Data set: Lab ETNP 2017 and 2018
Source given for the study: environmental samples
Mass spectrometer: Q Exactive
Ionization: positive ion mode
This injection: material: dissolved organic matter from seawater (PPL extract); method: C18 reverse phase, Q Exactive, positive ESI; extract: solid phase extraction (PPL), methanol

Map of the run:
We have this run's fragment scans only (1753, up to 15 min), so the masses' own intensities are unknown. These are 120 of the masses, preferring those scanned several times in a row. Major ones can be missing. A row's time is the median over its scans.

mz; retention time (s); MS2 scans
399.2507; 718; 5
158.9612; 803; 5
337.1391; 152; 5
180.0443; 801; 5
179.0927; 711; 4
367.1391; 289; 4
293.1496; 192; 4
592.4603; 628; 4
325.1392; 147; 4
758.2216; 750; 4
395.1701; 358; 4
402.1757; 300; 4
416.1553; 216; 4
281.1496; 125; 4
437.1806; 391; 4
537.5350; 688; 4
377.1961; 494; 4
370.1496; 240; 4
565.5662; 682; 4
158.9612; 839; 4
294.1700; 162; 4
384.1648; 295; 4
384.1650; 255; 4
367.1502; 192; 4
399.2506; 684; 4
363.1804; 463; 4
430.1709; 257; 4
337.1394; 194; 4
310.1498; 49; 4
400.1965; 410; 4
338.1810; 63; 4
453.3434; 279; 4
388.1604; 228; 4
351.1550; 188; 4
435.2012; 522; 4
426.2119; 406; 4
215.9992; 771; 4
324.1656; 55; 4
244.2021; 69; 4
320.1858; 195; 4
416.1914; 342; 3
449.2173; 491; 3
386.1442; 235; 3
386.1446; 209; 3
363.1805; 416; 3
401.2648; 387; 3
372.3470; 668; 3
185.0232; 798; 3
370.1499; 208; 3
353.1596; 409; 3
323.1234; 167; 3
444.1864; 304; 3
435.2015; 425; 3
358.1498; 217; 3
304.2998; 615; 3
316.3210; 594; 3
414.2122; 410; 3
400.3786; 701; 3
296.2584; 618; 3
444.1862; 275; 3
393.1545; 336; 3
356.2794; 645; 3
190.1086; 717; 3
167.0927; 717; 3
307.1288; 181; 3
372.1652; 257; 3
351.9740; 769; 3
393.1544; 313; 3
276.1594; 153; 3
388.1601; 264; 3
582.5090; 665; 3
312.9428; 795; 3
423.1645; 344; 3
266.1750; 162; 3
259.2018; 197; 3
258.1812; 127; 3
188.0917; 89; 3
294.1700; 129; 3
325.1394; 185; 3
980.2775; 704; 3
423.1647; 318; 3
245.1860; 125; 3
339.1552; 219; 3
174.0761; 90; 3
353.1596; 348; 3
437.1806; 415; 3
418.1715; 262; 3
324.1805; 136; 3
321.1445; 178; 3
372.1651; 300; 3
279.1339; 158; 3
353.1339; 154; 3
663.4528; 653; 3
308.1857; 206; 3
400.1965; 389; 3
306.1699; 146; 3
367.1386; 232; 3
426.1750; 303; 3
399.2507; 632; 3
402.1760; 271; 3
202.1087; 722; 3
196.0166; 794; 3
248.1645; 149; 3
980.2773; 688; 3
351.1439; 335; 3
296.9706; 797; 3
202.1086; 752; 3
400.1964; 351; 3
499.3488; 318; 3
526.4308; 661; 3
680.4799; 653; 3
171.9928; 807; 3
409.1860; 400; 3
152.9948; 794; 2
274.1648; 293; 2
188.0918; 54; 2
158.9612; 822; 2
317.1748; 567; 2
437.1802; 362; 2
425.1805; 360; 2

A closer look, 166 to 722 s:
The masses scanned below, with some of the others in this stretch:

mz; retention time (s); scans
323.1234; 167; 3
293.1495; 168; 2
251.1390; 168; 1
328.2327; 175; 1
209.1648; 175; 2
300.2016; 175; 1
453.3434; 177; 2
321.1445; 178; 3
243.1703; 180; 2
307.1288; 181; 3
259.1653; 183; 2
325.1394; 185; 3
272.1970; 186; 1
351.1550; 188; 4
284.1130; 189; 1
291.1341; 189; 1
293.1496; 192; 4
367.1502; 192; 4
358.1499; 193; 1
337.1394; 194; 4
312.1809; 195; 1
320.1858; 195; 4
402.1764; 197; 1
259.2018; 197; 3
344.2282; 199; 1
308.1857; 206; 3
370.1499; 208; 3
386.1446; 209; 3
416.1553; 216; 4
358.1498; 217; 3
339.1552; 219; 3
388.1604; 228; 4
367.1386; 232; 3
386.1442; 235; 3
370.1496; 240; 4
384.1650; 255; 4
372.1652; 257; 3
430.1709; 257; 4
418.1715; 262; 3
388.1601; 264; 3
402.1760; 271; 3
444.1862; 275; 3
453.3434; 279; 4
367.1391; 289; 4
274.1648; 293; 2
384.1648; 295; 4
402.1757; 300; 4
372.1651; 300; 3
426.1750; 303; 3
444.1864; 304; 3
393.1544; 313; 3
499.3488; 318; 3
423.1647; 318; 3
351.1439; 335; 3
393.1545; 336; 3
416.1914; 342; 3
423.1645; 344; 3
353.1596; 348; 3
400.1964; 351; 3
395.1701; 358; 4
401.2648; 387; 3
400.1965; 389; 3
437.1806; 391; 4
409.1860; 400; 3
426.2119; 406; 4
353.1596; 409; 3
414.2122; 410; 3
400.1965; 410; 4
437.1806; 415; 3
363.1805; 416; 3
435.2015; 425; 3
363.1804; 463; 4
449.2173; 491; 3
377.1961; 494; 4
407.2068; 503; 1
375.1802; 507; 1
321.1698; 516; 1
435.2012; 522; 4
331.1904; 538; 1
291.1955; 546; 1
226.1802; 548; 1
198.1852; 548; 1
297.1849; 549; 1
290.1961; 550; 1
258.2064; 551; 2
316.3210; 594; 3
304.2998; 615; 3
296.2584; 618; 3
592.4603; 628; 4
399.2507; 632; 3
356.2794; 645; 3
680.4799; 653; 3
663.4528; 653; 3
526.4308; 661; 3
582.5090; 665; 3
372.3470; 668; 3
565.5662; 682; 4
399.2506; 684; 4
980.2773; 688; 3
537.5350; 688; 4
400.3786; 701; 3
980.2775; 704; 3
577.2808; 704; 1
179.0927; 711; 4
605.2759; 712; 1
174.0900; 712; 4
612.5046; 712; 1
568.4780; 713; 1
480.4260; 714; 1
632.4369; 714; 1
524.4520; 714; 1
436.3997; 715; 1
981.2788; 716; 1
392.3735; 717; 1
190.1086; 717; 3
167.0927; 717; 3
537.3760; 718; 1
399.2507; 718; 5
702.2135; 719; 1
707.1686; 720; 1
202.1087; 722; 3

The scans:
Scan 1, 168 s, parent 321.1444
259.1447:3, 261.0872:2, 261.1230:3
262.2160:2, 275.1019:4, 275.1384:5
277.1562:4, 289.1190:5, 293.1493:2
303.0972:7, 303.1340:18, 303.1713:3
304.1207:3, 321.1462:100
Ion formula C16H21N2O5+; adduct and structure open. (p = 1.00).
Assigned peaks:
  259.1447 = C15H19N2O2+ (loss of CH2O3)
  261.0872 = C13H13N2O4+ (loss of C3H8O)
  261.1230 = C14H17N2O3+ (loss of C2H4O2)
  275.1019 = C14H15N2O4+ (loss of C2H6O)
  275.1384 = C15H19N2O3+ (loss of CH2O2)
  289.1190 = C15H17N2O4+ (loss of CH4O)
  293.1493 = C15H21N2O4+ (loss of CO)
  303.1340 = C16H19N2O4+ (loss of H2O)
  321.1462 = precursor

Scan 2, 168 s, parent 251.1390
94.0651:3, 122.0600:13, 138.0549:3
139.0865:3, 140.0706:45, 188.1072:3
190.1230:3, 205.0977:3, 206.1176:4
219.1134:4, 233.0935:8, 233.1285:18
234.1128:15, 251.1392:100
Ion formula C13H19N2O3+; adduct and structure open. (p = 1.00).
Assigned peaks:
  94.0651 = C6H8N+ (loss of C7H11NO3)
  122.0600 = C7H8NO+ (loss of C6H11NO2)
  138.0549 = C7H8NO2+ (loss of C6H11NO)
  139.0865 = C7H11N2O+ (loss of C6H8O2)
  140.0706 = C7H10NO2+ (loss of C6H9NO)
  188.1072 = C12H14NO+ (loss of CH5NO2)
  190.1230 = C12H16NO+ (loss of CH3NO2)
  205.0977 = C11H13N2O2+ (loss of C2H6O)
  206.1176 = C12H16NO2+ (loss of CH3NO)
  219.1134 = C12H15N2O2+ (loss of CH4O)
  233.1285 = C13H17N2O2+ (loss of H2O)
  234.1128 = C13H16NO3+ (loss of NH3)
  251.1392 = precursor

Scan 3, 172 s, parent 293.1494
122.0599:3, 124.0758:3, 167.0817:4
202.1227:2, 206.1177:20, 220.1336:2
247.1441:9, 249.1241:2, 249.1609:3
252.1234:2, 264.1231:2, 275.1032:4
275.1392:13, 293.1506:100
Ion formula C15H21N2O4+; adduct and structure open. May be an in-source fragment. (p = 0.99).
Assigned peaks:
  122.0599 = C7H8NO+ (loss of C8H13NO3)
  124.0758 = C7H10NO+ (loss of C8H11NO3)
  167.0817 = C8H11N2O2+ (loss of C7H10O2)
  202.1227 = C13H16NO+ (loss of C2H5NO3)
  206.1177 = C12H16NO2+ (loss of C3H5NO2)
  220.1336 = C13H18NO2+ (loss of C2H3NO2)
  247.1441 = C14H19N2O2+ (loss of CH2O2)
  249.1241 = C13H17N2O3+ (loss of C2H4O)
  252.1234 = C13H18NO4+ (loss of C2H3N)
  264.1231 = C14H18NO4+ (loss of CH3N)
  275.1392 = C15H19N2O3+ (loss of H2O)
  293.1506 = precursor

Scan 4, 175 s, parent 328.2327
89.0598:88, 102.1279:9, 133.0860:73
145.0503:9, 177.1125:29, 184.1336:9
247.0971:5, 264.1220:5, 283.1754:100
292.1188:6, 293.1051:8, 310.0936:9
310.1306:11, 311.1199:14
Likely formula C14H30O7 ([M+NH4]+, ion C14H34NO7+). (p = 0.96). Likely class: Organooxygen compounds.
Assigned peaks:
  89.0598 = C4H9O2+
  133.0860 = C6H13O3+
  145.0503 = C6H9O4+
  177.1125 = C8H17O4+
  283.1754 = C12H27O7+ (loss of C2H7N)

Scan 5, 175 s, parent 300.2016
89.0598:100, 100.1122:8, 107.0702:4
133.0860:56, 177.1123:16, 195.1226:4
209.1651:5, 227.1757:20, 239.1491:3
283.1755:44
Best structure, with high confidence: Hexaethylene glycol, OCCOCCOCCOCCOCCOCCO (C12H26O7, [M+NH4]+). (p = 0.94). Likely class: Organooxygen compounds.
Assigned peaks:
  89.0598 = C4H9O2+ (piece *CCOCCO)
  133.0860 = C6H13O3+ (piece *CCOCCOCCO)
  195.1226 = C8H19O5+ (piece *OCCOCCOCCOCCO)
  283.1755 = C12H27O7+ (loss of NH3)
Structure candidates for C12H26O7 [M+NH4]+, most likely first:
  0.94 Hexaethylene glycol, OCCOCCOCCOCCOCCOCCO
  0.06 other

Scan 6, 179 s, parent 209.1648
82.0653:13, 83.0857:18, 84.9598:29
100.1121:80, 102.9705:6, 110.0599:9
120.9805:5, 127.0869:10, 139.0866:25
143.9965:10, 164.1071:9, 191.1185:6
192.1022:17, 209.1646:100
Ion formula C12H21N2O+; adduct and structure open. (p = 0.91).
Assigned peaks:
  82.0653 = C5H8N+ (loss of C7H13NO)
  83.0857 = C6H11+ (loss of C6H10N2O)
  100.1121 = C6H14N+ (loss of C6H7NO)
  110.0599 = C6H8NO+ (loss of C6H13N)
  127.0869 = C6H11N2O+ (loss of C6H10)
  139.0866 = C7H11N2O+ (loss of C5H10)
  164.1071 = C10H14NO+ (loss of C2H7N)
  209.1646 = precursor

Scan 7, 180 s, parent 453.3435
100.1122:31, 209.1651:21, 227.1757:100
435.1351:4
Ion formula C24H45N4O4+; adduct and structure open. (p = 0.91).
Assigned peaks:
  100.1122 = C6H14N+
  209.1651 = C12H21N2O+
  227.1757 = C12H23N2O2+

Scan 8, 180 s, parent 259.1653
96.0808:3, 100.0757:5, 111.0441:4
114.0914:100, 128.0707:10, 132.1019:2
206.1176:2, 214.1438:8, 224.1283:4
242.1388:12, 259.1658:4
Likely formula C12H22N2O4 ([M+H]+, ion C12H23N2O4+). (p = 0.98). Likely class: Fatty Acyls.
Assigned peaks:
  100.0757 = C5H10NO+ (loss of C7H13NO3)
  114.0914 = C6H12NO+ (loss of C6H11NO3)
  128.0707 = C6H10NO2+ (loss of C6H13NO2)
  214.1438 = C11H20NO3+ (loss of CH3NO)
  242.1388 = C12H20NO4+ (loss of NH3)
  259.1658 = precursor
Structure candidates for C12H22N2O4 [M+H]+, most likely first:
  0.11 NC(=O)CCCCC(=O)NCCCCCC(=O)O (in silico)
  0.89 other

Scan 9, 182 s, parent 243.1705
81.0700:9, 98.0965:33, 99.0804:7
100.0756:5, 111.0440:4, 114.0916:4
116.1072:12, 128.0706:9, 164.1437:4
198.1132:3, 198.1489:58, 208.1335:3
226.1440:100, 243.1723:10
Ion formula C12H23N2O3+; adduct and structure open. (p = 1.00).
Assigned peaks:
  81.0700 = C6H9+ (loss of C6H14N2O3)
  98.0965 = C6H12N+ (loss of C6H11NO3)
  99.0804 = C6H11O+ (loss of C6H12N2O2)
  100.0756 = C5H10NO+ (loss of C7H13NO2)
  111.0440 = C6H7O2+ (loss of C6H16N2O)
  116.1072 = C6H14NO+ (loss of C6H9NO2)
  128.0706 = C6H10NO2+ (loss of C6H13NO)
  198.1489 = C11H20NO2+ (loss of CH3NO)
  226.1440 = C12H20NO3+ (loss of NH3)
  243.1723 = precursor
Structure candidates for C12H22N2O3 [M+H]+, most likely first:
  0.11 NC(=O)CCCCC(=O)NCCCCCC=O (in silico)
  0.89 other

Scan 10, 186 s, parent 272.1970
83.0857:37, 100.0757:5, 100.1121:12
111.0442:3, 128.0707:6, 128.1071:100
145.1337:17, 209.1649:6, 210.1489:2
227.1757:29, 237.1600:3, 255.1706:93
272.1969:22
Ion formula C13H26N3O3+; adduct and structure open. (p = 0.96). Likely class: Carboxylic acids and derivatives.
Assigned peaks:
  83.0857 = C6H11+ (loss of C7H15N3O3)
  100.0757 = C5H10NO+ (loss of C8H16N2O2)
  100.1121 = C6H14N+ (loss of C7H12N2O3)
  128.0707 = C6H10NO2+ (loss of C7H16N2O)
  128.1071 = C7H14NO+ (loss of C6H12N2O2)
  145.1337 = C7H17N2O+ (loss of C6H9NO2)
  209.1649 = C12H21N2O+ (loss of CH5NO2)
  227.1757 = C12H23N2O2+ (loss of CH3NO)
  255.1706 = C13H23N2O3+ (loss of NH3)
  272.1969 = precursor

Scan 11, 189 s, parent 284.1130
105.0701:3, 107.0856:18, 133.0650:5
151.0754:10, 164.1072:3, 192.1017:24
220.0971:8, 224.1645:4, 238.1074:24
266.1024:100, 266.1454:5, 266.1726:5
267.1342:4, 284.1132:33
Ion formula C13H18NO6+; adduct and structure open. (p = 1.00).
Assigned peaks:
  107.0856 = C8H11+ (loss of C5H7NO6)
  133.0650 = C9H9O+ (loss of C4H9NO5)
  151.0754 = C9H11O2+ (loss of C4H7NO4)
  192.1017 = C11H14NO2+ (loss of C2H4O4)
  220.0971 = C12H14NO3+ (loss of CH2O2 + H2O)
  238.1074 = C12H16NO4+ (loss of CH2O2)
  266.1024 = C13H16NO5+ (loss of H2O)
  284.1132 = precursor

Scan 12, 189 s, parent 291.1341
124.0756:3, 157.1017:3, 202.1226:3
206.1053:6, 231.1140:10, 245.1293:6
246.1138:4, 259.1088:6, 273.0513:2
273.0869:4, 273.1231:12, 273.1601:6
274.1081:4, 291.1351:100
Ion formula C15H19N2O4+; adduct and structure open. (p = 0.99).
Assigned peaks:
  124.0756 = C7H10NO+ (loss of C8H9NO3)
  157.1017 = C12H13+ (loss of C3H6N2O4)
  202.1226 = C13H16NO+ (loss of C2H3NO3)
  206.1053 = C11H14N2O2+•
  245.1293 = C14H17N2O2+ (loss of CH2O2)
  259.1088 = C14H15N2O3+ (loss of CH4O)
  273.1231 = C15H17N2O3+ (loss of H2O)
  274.1081 = C15H16NO4+ (loss of NH3)
  291.1351 = precursor

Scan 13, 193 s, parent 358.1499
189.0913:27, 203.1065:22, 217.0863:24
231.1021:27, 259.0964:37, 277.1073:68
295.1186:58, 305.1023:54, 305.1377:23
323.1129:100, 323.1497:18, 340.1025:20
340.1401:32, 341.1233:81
Ion formula C16H24NO8+; adduct and structure open. (p = 1.00).
Assigned peaks:
  189.0913 = C12H13O2+ (loss of C4H11NO6)
  203.1065 = C13H15O2+ (loss of C3H9NO6)
  217.0863 = C13H13O3+
  231.1021 = C14H15O3+
  259.0964 = C15H15O4+
  277.1073 = C15H17O5+
  295.1186 = C15H19O6+ (loss of CH5NO2)
  305.1023 = C16H17O6+ (loss of 2 H2O + NH3)
  323.1129 = C16H19O7+ (loss of H2O + NH3)
  340.1401 = C16H22NO7+ (loss of H2O)
  341.1233 = C16H21O8+ (loss of NH3)

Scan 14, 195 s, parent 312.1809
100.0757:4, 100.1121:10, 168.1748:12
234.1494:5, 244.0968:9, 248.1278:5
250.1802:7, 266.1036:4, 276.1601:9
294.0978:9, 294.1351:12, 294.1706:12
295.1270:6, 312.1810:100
Ion formula C16H26NO5+; adduct and structure open. This ion alone may not settle the call. (p = 0.93).
Assigned peaks:
  100.0757 = C5H10NO+
  100.1121 = C6H14N+
  168.1748 = C11H22N+ (loss of C5H4O5)
  234.1494 = C14H20NO2+ (loss of C2H6O3)
  248.1278 = C14H18NO3+
  250.1802 = C15H24NO2+ (loss of CH2O3)
  276.1601 = C16H22NO3+ (loss of 2 H2O)
  294.1706 = C16H24NO4+ (loss of H2O)
  312.1810 = precursor

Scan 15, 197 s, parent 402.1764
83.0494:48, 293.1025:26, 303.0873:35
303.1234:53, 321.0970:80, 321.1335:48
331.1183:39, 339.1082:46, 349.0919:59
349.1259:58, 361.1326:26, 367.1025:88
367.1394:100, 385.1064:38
Likely formula C18H24O9 ([M+NH4]+, ion C18H28NO9+). (p = 0.95).
Assigned peaks:
  83.0494 = C5H7O+
  293.1025 = C15H17O6+
  303.0873 = C16H15O6+
  303.1234 = C17H19O5+
  321.0970 = C16H17O7+
  321.1335 = C17H21O6+
  331.1183 = C18H19O6+
  339.1082 = C16H19O8+
  367.1394 = C18H23O8+ (loss of H2O + NH3)

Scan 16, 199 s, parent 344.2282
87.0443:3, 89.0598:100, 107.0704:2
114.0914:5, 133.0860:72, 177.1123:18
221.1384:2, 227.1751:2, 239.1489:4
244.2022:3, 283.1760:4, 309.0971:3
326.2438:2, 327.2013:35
Best structure, with high confidence: heptaethylene glycol, OCCOCCOCCOCCOCCOCCOCCO (C14H30O8, [M+NH4]+). (p = 0.95). Likely class: Organooxygen compounds.
Assigned peaks:
  89.0598 = C4H9O2+ (piece *CCOCCO)
  133.0860 = C6H13O3+ (piece *CCOCCOCCO)
  177.1123 = C8H17O4+ (piece *CCOCCOCCOCCO)
  239.1489 = C10H23O6+ (piece *OCCOCCOCCOCCOCCO)
  327.2013 = C14H31O8+ (loss of NH3)
Structure candidates for C14H30O8 [M+NH4]+, most likely first:
  0.95 heptaethylene glycol, OCCOCCOCCOCCOCCOCCOCCO
  0.05 other

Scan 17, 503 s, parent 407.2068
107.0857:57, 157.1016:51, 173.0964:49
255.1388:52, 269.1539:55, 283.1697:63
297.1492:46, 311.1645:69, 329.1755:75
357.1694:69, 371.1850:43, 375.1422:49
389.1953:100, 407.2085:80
Likely formula C22H30O7 ([M+H]+, ion C22H31O7+). (p = 0.92). Likely class: Prenol lipids.
Assigned peaks:
  107.0857 = C8H11+
  157.1016 = C12H13+
  173.0964 = C12H13O+
  255.1388 = C17H19O2+ (loss of C5H12O5)
  269.1539 = C18H21O2+ (loss of C4H10O5)
  283.1697 = C19H23O2+ (loss of C3H8O5)
  297.1492 = C19H21O3+
  311.1645 = C20H23O3+
  329.1755 = C20H25O4+ (loss of C2H6O3)
  357.1694 = C21H25O5+
  371.1850 = C22H27O5+ (loss of 2 H2O)
  389.1953 = C22H29O6+ (loss of H2O)
  407.2085 = precursor

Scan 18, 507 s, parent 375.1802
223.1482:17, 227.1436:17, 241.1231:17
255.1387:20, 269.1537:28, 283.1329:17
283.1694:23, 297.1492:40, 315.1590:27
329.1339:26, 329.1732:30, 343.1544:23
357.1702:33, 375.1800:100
Ion formula C21H27O6+; adduct and structure open. (p = 0.99).
Assigned peaks:
  223.1482 = C17H19+ (loss of C4H8O6)
  227.1436 = C16H19O+ (loss of C5H8O5)
  241.1231 = C16H17O2+ (loss of C5H10O4)
  255.1387 = C17H19O2+ (loss of C4H8O4)
  269.1537 = C18H21O2+ (loss of C3H6O4)
  283.1329 = C18H19O3+ (loss of C3H8O3)
  283.1694 = C19H23O2+ (loss of C2H4O4)
  297.1492 = C19H21O3+ (loss of C2H6O3)
  315.1590 = C19H23O4+ (loss of C2H4O2)
  343.1544 = C20H23O5+ (loss of CH4O)
  357.1702 = C21H25O5+ (loss of H2O)
  375.1800 = precursor
Structure candidates for C21H26O6 [M+H]+, most likely first:
  0.04 COC(=O)C1C2CCC3C45CC(c6ccoc6)OC4OC(O2)C13CCC5C
  0.04 COC(=O)C1(C)C2=C(CCC1O)C1(CC(c3ccoc3)OC1=O)C(C)CC2
  0.03 COC(=O)C1CC(=O)CC2C1(C)CCC(C)C21CC(c2ccoc2)OC1=O
  0.89 other

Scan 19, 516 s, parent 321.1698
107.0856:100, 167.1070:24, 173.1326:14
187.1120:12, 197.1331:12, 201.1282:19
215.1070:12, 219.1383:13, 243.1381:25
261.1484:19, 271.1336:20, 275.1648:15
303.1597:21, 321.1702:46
Ion formula C18H25O5+; adduct and structure open. (p = 1.00).
Assigned peaks:
  107.0856 = C8H11+
  167.1070 = C10H15O2+ (loss of C8H10O3)
  173.1326 = C13H17+ (loss of C5H8O5)
  187.1120 = C13H15O+ (loss of C5H10O4)
  197.1331 = C15H17+ (loss of C3H8O5)
  201.1282 = C14H17O+ (loss of C4H8O4)
  215.1070 = C14H15O2+ (loss of C4H10O3)
  219.1383 = C14H19O2+ (loss of C4H6O3)
  243.1381 = C16H19O2+ (loss of C2H6O3)
  261.1484 = C16H21O3+ (loss of C2H4O2)
  271.1336 = C17H19O3+
  275.1648 = C17H23O3+ (loss of CH2O2)
  303.1597 = C18H23O4+ (loss of H2O)
  321.1702 = precursor

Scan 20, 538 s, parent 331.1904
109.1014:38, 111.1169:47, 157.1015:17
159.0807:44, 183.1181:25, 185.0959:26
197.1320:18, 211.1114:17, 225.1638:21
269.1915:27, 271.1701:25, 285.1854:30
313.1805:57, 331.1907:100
Ion formula C20H27O4+; adduct and structure open. (p = 1.00).
Assigned peaks:
  109.1014 = C8H13+
  111.1169 = C8H15+
  157.1015 = C12H13+ (loss of C8H14O4)
  159.0807 = C11H11O+ (loss of C9H16O3)
  185.0959 = C13H13O+ (loss of C7H14O3)
  197.1320 = C15H17+ (loss of C5H10O4)
  211.1114 = C15H15O+ (loss of C5H12O3)
  225.1638 = C17H21+ (loss of C3H6O4)
  271.1701 = C18H23O2+ (loss of C2H4O2)
  285.1854 = C19H25O2+ (loss of CH2O2)
  313.1805 = C20H25O3+ (loss of H2O)
  331.1907 = precursor

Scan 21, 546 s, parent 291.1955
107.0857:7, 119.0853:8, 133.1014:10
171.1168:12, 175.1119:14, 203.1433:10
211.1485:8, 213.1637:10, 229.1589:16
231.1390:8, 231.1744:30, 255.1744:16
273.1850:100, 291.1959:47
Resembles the [M+H]+ spectrum of androstanedione (CC12CCC3C(CCC4CC(=O)CCC43C)C1CCC2=O, m/z 289.2162); the precursor differs by +O -CH2. Ion C18H27O3+, neutral C18H26O3. The link is tentative.
Assigned peaks:
  107.0857 = C8H11+ (loss of C10H16O3)
  119.0853 = C9H11+ (loss of C9H16O3)
  133.1014 = C10H13+ (loss of C8H14O3)
  171.1168 = C13H15+ (loss of C5H12O3)
  175.1119 = C12H15O+ (loss of C6H12O2)
  203.1433 = C14H19O+ (loss of C4H8O2)
  211.1485 = C16H19+
  213.1637 = C16H21+ (loss of C2H6O3)
  229.1589 = C16H21O+ (loss of C2H6O2)
  231.1390 = C15H19O2+ (loss of C3H8O)
  231.1744 = C16H23O+ (loss of C2H4O2)
  255.1744 = C18H23O+ (loss of 2 H2O)
  273.1850 = C18H25O2+ (loss of H2O)
  291.1959 = precursor

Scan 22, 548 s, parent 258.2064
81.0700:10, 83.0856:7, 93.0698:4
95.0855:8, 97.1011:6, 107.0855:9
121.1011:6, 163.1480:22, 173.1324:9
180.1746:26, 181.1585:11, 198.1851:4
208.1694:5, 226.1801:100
Likely formula C14H27NO3 ([M+H]+, ion C14H28NO3+). (p = 0.99). Likely class: Fatty Acyls.
Assigned peaks:
  81.0700 = C6H9+ (loss of C8H19NO3)
  83.0856 = C6H11+ (loss of C8H17NO3)
  95.0855 = C7H11+ (loss of C7H17NO3)
  97.1011 = C7H13+ (loss of C7H15NO3)
  107.0855 = C8H11+
  121.1011 = C9H13+
  163.1480 = C12H19+
  173.1324 = C13H17+
  180.1746 = C12H22N+ (loss of C2H6O3)
  181.1585 = C12H21O+ (loss of C2H7NO2)
  198.1851 = C12H24NO+ (loss of C2H4O2)
  208.1694 = C13H22NO+
  226.1801 = C13H24NO2+ (loss of CH4O)
Structure candidates for C14H27NO3 [M+H]+, most likely first:
  0.09 COC(=O)CCCCCCCCCCCC(N)=O (in silico)
  0.03 14-amino-14-oxotetradecanoic acid, NC(=O)CCCCCCCCCCCCC(=O)O (in silico)
  0.88 other

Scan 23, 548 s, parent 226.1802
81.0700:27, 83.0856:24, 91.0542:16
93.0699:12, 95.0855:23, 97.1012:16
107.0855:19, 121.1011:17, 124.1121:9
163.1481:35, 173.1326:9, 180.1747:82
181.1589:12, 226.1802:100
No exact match. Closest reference: Brassylic acid, O=C(O)CCCCCCCCCCCC(=O)O ([M+H-H2O]+ 227.1642), shifted by -0.9840 (+HN -O). Ion formula C13H24NO2+. Suggests O replaced by NH (such as acid to amide). The link is tentative.
Assigned peaks:
  81.0700 = C6H9+ (loss of C7H15NO2)
  83.0856 = C6H11+ (loss of C7H13NO2)
  91.0542 = C7H7+
  93.0699 = C7H9+ (loss of C6H15NO2)
  95.0855 = C7H11+ (loss of C6H13NO2)
  97.1012 = C7H13+ (loss of C6H11NO2)
  107.0855 = C8H11+ (loss of C5H13NO2)
  121.1011 = C9H13+ (loss of C4H11NO2)
  124.1121 = C8H14N+ (loss of C5H10O2)
  163.1481 = C12H19+ (loss of CH5NO2)
  173.1326 = C13H17+ (loss of 2 H2O + NH3)
  180.1747 = C12H22N+ (loss of CH2O2)
  181.1589 = C12H21O+ (loss of CH3NO)
  226.1802 = precursor

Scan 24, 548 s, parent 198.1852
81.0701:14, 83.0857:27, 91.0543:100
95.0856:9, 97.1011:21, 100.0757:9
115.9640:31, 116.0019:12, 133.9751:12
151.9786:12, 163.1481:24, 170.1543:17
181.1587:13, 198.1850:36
Ion formula C12H24NO+; adduct and structure open. (p = 0.99).
Assigned peaks:
  81.0701 = C6H9+ (loss of C6H15NO)
  83.0857 = C6H11+ (loss of C6H13NO)
  91.0543 = C7H7+
  95.0856 = C7H11+ (loss of C5H13NO)
  97.1011 = C7H13+ (loss of C5H11NO)
  100.0757 = C5H10NO+ (loss of C7H14)
  163.1481 = C12H19+ (loss of H2O + NH3)
  170.1543 = C10H20NO+ (loss of C2H4)
  181.1587 = C12H21O+ (loss of NH3)
  198.1850 = precursor

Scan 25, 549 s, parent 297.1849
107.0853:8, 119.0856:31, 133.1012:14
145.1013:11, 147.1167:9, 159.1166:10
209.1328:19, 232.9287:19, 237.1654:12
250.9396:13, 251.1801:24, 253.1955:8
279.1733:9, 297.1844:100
Ion formula C20H25O2+; adduct and structure open. (p = 0.98).
Assigned peaks:
  107.0853 = C8H11+ (loss of C12H14O2)
  119.0856 = C9H11+ (loss of C11H14O2)
  133.1012 = C10H13+ (loss of C10H12O2)
  145.1013 = C11H13+ (loss of C9H12O2)
  147.1167 = C11H15+ (loss of C9H10O2)
  159.1166 = C12H15+ (loss of C8H10O2)
  209.1328 = C16H17+ (loss of C4H8O2)
  251.1801 = C19H23+ (loss of CH2O2)
  253.1955 = C19H25+ (loss of CO2)
  297.1844 = precursor

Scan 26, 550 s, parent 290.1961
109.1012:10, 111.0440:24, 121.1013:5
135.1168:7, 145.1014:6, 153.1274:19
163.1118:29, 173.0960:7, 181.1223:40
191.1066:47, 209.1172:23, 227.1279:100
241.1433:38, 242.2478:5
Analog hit: 4-Oxododecanedioic acid | O=C(O)CCCCCCCC(=O)CCC(=O)O | [M+NH4]+ | delta +28.0313 | +C2H4. So [M+NH4]+ of C14H24O5. The formula is firmer than the structure.
Assigned peaks:
  109.1012 = C8H13+ (loss of C6H15NO5)
  111.0440 = C6H7O2+
  121.1013 = C9H13+
  135.1168 = C10H15+
  145.1014 = C11H13+
  153.1274 = C10H17O+ (loss of C4H11NO4)
  163.1118 = C11H15O+
  173.0960 = C12H13O+
  181.1223 = C11H17O2+
  191.1066 = C12H15O2+
  209.1172 = C12H17O3+
  227.1279 = C12H19O4+

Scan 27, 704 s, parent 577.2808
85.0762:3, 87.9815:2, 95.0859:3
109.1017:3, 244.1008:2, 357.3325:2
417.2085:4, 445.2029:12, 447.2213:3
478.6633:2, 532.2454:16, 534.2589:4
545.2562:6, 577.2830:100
Neutral losses: CH4O to 545.2562. Small ions: 109.1017 C8H13+, 95.0859 C7H11+, 85.0762 C4H9N2+.

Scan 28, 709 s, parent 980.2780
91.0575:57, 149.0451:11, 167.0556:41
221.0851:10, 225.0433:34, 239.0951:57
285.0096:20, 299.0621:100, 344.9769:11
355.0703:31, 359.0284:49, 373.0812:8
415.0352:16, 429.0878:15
Likely siloxane background ion. (p = 0.95)

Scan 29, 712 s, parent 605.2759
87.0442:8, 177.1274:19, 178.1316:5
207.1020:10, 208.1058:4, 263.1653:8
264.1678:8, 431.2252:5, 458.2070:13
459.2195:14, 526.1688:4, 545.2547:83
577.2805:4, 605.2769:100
Neutral losses: C2H4O2 to 545.2547, C6H10O4 to 459.2195. Small ions: 87.0442 C4H7O2+.

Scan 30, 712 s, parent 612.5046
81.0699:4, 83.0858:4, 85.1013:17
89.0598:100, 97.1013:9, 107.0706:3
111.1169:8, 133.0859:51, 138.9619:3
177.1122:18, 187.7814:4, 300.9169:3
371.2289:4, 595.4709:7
[M+NH4]+ of C32H66O9; a weak lead is CCCCCCCCCCCCCCCCOCCOCCOCCOCCOCCOCCOCCOCCO or something close to it. (p = 0.53). Likely class: Organooxygen compounds.
Assigned peaks:
  81.0699 = C6H9+
  83.0858 = C6H11+
  85.1013 = C6H13+
  97.1013 = C7H13+
  111.1169 = C8H15+
  371.2289 = C16H35O9+

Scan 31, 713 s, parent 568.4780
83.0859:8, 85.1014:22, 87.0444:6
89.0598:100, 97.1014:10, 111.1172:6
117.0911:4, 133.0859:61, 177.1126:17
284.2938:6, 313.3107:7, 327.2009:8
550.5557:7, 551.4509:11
[M+NH4]+ of C30H62O8; a weak lead is CCCCCCCCCCCCCCCCOCCOCCOCCOCCOCCOCCOCCO or something close to it. (p = 0.69). Likely class: Organooxygen compounds.
Assigned peaks:
  83.0859 = C6H11+
  85.1014 = C6H13+
  87.0444 = C4H7O2+
  97.1014 = C7H13+
  111.1172 = C8H15+
  117.0911 = C6H13O2+
  327.2009 = C14H31O8+
  551.4509 = C30H63O8+ (loss of NH3)

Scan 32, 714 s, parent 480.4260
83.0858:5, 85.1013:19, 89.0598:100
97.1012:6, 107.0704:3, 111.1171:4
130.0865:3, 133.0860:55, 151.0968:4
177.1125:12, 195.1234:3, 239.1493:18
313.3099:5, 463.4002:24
[M+NH4]+ of C26H54O6; a weak lead is 2-[2-[2-[2-(2-hexadecoxyethoxy)ethoxy]ethoxy]ethoxy]ethanol, CCCCCCCCCCCCCCCCOCCOCCOCCOCCOCCO or something close to it. (p = 0.56).
Assigned peaks:
  83.0858 = C6H11+
  85.1013 = C6H13+
  97.1012 = C7H13+
  111.1171 = C8H15+
  151.0968 = C6H15O4+
  239.1493 = C10H23O6+
  463.4002 = C26H55O6+ (loss of NH3)

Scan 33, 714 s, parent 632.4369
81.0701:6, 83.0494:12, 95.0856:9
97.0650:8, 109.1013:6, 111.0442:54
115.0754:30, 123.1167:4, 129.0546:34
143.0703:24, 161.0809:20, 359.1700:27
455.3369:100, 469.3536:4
[M+NH4]+ of C33H58O10; a weak lead is CCCCCCCCCCCCCCCC(=O)OCC(COC(=O)CCCCC(=O)OC)OC(=O)CCCCC(=O)OC or something close to it. (p = 0.52). Likely class: Glycerolipids.
Assigned peaks:
  81.0701 = C6H9+
  83.0494 = C5H7O+
  95.0856 = C7H11+
  97.0650 = C6H9O+
  109.1013 = C8H13+
  111.0442 = C6H7O2+
  115.0754 = C6H11O2+
  123.1167 = C9H15+
  129.0546 = C6H9O3+
  143.0703 = C7H11O3+
  161.0809 = C7H13O4+
  359.1700 = C17H27O8+
  455.3369 = C26H47O6+ (loss of C7H15NO4)
  469.3536 = C27H49O6+ (loss of C6H13NO4)
Structure candidates for C33H58O10 [M+NH4]+, most likely first:
  0.13 CCCCCCCCCCCCCCCC(=O)OCC(COC(=O)CCCCC(=O)OC)OC(=O)CCCCC(=O)OC
  0.07 C=C(CCCCCCCCCCCCCC)OOCC(COC(=O)CCCCC(=O)OC)OC(=O)CCCCC(=O)OC
  0.80 other

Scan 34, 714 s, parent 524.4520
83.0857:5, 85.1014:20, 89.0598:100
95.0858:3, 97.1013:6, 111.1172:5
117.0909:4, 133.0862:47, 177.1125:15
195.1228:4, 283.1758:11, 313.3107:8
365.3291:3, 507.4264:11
[M+NH4]+ of C28H58O7; a weak lead is CCCCCCCCCCCCCCCCOCCOCCOCCOCCOCCOCCO or something close to it. (p = 0.57).
Assigned peaks:
  83.0857 = C6H11+
  85.1014 = C6H13+
  97.1013 = C7H13+
  111.1172 = C8H15+
  195.1228 = C8H19O5+
  283.1758 = C12H27O7+
  507.4264 = C28H59O7+ (loss of NH3)

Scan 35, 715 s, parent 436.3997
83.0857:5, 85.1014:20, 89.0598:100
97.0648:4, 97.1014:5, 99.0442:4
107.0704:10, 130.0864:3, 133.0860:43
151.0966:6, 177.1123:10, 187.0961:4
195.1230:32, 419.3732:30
[M+NH4]+ of C24H50O5; probably 2-[2-[2-(2-hexadecoxyethoxy)ethoxy]ethoxy]ethanol, CCCCCCCCCCCCCCCCOCCOCCOCCOCCO or a near isomer. (p = 0.72). Likely class: Organooxygen compounds.
Assigned peaks:
  83.0857 = C6H11+
  85.1014 = C6H13+
  97.1014 = C7H13+
  99.0442 = C5H7O2+
  107.0704 = C4H11O3+
  151.0966 = C6H15O4+
  195.1230 = C8H19O5+
  419.3732 = C24H51O5+ (loss of NH3)

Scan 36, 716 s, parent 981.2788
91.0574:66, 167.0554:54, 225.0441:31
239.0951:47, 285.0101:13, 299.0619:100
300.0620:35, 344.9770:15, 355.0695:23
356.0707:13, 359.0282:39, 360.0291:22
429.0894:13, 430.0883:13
Likely siloxane background ion. (p = 0.95)

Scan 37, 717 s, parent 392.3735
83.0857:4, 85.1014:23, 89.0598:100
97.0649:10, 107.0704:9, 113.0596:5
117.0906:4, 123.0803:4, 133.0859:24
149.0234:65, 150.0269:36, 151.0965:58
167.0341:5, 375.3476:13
[M+NH4]+ of C22H46O4; probably 2-[2-(2-hexadecoxyethoxy)ethoxy]ethanol, CCCCCCCCCCCCCCCCOCCOCCOCCO or a near isomer. (p = 0.70).
Assigned peaks:
  85.1014 = C6H13+
  97.0649 = C6H9O+
  107.0704 = C4H11O3+
  113.0596 = C6H9O2+
  151.0965 = C6H15O4+
  375.3476 = C22H47O4+ (loss of NH3)

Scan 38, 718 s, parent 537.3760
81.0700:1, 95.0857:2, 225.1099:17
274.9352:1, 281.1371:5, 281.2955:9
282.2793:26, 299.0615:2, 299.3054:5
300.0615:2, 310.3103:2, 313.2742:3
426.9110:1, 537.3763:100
Best ion formula, uncertain: C29H54NaO7+.

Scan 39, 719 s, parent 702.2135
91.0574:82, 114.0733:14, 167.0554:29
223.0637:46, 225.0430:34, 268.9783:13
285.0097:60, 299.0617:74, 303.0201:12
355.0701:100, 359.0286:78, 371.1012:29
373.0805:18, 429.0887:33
Likely siloxane background ion. (p = 0.95)

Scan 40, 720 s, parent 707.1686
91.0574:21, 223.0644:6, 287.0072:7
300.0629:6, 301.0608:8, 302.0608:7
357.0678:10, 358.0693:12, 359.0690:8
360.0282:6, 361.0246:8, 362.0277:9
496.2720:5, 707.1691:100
Candidate ion formulas, none certain: C30H35N4O12S2+, score 0.10.

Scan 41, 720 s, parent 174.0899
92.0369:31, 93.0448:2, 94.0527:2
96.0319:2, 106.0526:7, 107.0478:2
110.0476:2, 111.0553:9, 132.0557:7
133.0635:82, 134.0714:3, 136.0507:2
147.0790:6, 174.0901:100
Small ions: 132.0557 C7H6N3+.

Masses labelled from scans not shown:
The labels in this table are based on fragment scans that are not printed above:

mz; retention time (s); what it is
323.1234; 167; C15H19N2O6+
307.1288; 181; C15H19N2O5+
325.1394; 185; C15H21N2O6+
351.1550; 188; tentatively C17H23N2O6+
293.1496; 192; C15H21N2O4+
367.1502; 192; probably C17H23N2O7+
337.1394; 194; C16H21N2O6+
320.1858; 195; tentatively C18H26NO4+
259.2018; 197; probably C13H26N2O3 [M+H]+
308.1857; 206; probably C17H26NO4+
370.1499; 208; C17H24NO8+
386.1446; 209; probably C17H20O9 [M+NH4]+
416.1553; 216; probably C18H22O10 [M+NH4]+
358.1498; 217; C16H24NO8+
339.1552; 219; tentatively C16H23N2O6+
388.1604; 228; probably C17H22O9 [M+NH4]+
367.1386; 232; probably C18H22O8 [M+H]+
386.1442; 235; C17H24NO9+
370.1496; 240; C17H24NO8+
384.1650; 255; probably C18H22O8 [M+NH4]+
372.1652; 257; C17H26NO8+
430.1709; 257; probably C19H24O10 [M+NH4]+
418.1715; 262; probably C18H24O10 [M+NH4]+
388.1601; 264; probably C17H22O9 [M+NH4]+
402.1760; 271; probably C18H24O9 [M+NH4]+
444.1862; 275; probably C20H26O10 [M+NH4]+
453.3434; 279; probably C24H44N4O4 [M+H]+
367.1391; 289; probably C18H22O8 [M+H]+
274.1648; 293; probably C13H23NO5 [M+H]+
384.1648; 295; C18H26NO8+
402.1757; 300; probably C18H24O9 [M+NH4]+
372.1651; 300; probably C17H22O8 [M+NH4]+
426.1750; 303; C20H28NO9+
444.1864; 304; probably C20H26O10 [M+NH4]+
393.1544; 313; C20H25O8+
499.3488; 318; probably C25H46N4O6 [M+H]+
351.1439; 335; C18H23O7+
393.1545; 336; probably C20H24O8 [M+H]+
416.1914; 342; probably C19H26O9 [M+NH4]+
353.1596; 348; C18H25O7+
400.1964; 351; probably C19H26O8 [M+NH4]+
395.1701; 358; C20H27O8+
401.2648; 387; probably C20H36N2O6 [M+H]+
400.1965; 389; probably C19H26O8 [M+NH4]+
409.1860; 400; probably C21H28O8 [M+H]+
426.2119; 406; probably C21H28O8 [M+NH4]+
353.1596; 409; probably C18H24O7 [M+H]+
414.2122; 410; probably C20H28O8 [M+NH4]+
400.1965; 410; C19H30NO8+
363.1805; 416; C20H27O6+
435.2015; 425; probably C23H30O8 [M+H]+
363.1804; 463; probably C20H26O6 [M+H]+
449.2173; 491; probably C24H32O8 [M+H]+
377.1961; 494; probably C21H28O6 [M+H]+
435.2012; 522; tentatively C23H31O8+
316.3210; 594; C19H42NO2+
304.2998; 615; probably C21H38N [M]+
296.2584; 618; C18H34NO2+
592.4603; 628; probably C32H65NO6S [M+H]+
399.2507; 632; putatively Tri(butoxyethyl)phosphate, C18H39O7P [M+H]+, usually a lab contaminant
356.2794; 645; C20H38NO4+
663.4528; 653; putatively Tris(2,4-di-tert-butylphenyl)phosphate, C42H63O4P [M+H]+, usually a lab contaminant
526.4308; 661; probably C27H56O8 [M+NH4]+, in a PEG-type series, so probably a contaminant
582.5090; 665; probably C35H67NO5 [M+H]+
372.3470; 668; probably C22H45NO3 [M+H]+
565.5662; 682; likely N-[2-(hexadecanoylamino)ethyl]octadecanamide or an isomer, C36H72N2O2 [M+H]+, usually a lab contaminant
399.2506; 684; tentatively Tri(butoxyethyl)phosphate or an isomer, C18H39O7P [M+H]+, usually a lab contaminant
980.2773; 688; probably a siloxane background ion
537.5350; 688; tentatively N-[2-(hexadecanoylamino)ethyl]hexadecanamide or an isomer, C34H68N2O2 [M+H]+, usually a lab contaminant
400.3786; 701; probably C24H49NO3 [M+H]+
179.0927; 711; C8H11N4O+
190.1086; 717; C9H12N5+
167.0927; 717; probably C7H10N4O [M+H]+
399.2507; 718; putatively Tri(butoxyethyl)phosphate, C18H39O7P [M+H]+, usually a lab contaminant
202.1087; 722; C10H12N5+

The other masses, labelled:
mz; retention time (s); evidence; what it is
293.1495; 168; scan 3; C15H21N2O4+
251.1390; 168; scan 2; C13H19N2O3+
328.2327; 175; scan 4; probably C14H30O7 [M+NH4]+
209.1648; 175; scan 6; C12H21N2O+
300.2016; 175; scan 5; Hexaethylene glycol, C12H26O7 [M+NH4]+, usually a lab contaminant
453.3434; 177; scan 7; C24H45N4O4+
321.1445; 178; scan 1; C16H21N2O5+
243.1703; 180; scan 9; C12H23N2O3+
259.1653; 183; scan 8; probably C12H22N2O4 [M+H]+
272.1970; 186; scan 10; C13H26N3O3+
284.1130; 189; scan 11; C13H18NO6+
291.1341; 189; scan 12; C15H19N2O4+
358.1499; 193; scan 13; C16H24NO8+
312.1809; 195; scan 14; probably C16H26NO5+
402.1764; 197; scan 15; probably C18H24O9 [M+NH4]+
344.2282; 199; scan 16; heptaethylene glycol, C14H30O8 [M+NH4]+, usually a lab contaminant
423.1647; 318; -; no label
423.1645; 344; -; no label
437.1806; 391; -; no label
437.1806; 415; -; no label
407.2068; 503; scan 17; probably C22H30O7 [M+H]+
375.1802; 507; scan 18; C21H27O6+
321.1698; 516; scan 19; C18H25O5+
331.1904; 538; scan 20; C20H27O4+
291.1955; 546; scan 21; probably C18H26O3 [M+H]+
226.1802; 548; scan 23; C13H24NO2+
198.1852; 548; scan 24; C12H24NO+
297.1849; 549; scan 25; C20H25O2+
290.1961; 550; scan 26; probably C14H24O5 [M+NH4]+
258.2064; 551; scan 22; probably C14H27NO3 [M+H]+
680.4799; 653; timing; probably [M+NH4]+ of the molecule that gives 663.4528 (putatively Tris(2,4-di-tert-butylphenyl)phosphate), usually a lab contaminant
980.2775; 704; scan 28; probably a siloxane background ion
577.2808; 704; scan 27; no label
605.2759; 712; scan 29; no label
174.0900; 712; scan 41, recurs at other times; no label (perhaps background, or a peak's tail)
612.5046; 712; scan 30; tentatively CCCCCCCCCCCCCCCCOCCOCCOCCOCCOCCOCCOCCOCCO or an isomer, C32H66O9 [M+NH4]+, usually a lab contaminant
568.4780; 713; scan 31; tentatively CCCCCCCCCCCCCCCCOCCOCCOCCOCCOCCOCCOCCO or an isomer, C30H62O8 [M+NH4]+, usually a lab contaminant
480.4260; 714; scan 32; tentatively 2-[2-[2-[2-(2-hexadecoxyethoxy)ethoxy]ethoxy]ethoxy]ethanol or an isomer, C26H54O6 [M+NH4]+, usually a lab contaminant
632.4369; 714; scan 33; tentatively CCCCCCCCCCCCCCCC(=O)OCC(COC(=O)CCCCC(=O)OC)OC(=O)CCCCC(=O)OC or an isomer, C33H58O10 [M+NH4]+
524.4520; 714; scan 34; tentatively CCCCCCCCCCCCCCCCOCCOCCOCCOCCOCCOCCO or an isomer, C28H58O7 [M+NH4]+, usually a lab contaminant
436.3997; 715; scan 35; likely 2-[2-[2-(2-hexadecoxyethoxy)ethoxy]ethoxy]ethanol or an isomer, C24H50O5 [M+NH4]+, usually a lab contaminant
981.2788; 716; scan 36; probably a siloxane background ion
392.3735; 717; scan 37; likely 2-[2-(2-hexadecoxyethoxy)ethoxy]ethanol or an isomer, C22H46O4 [M+NH4]+, usually a lab contaminant
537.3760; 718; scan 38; tentatively C29H54NaO7+
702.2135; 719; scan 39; probably a siloxane background ion
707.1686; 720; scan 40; no label

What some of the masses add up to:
- At 653 s, 2 masses probably come from one molecule, putatively Tris(2,4-di-tert-butylphenyl)phosphate (C42H63O4P), usually a lab contaminant: 663.4528 [M+H]+ and 680.4799 [M+NH4]+.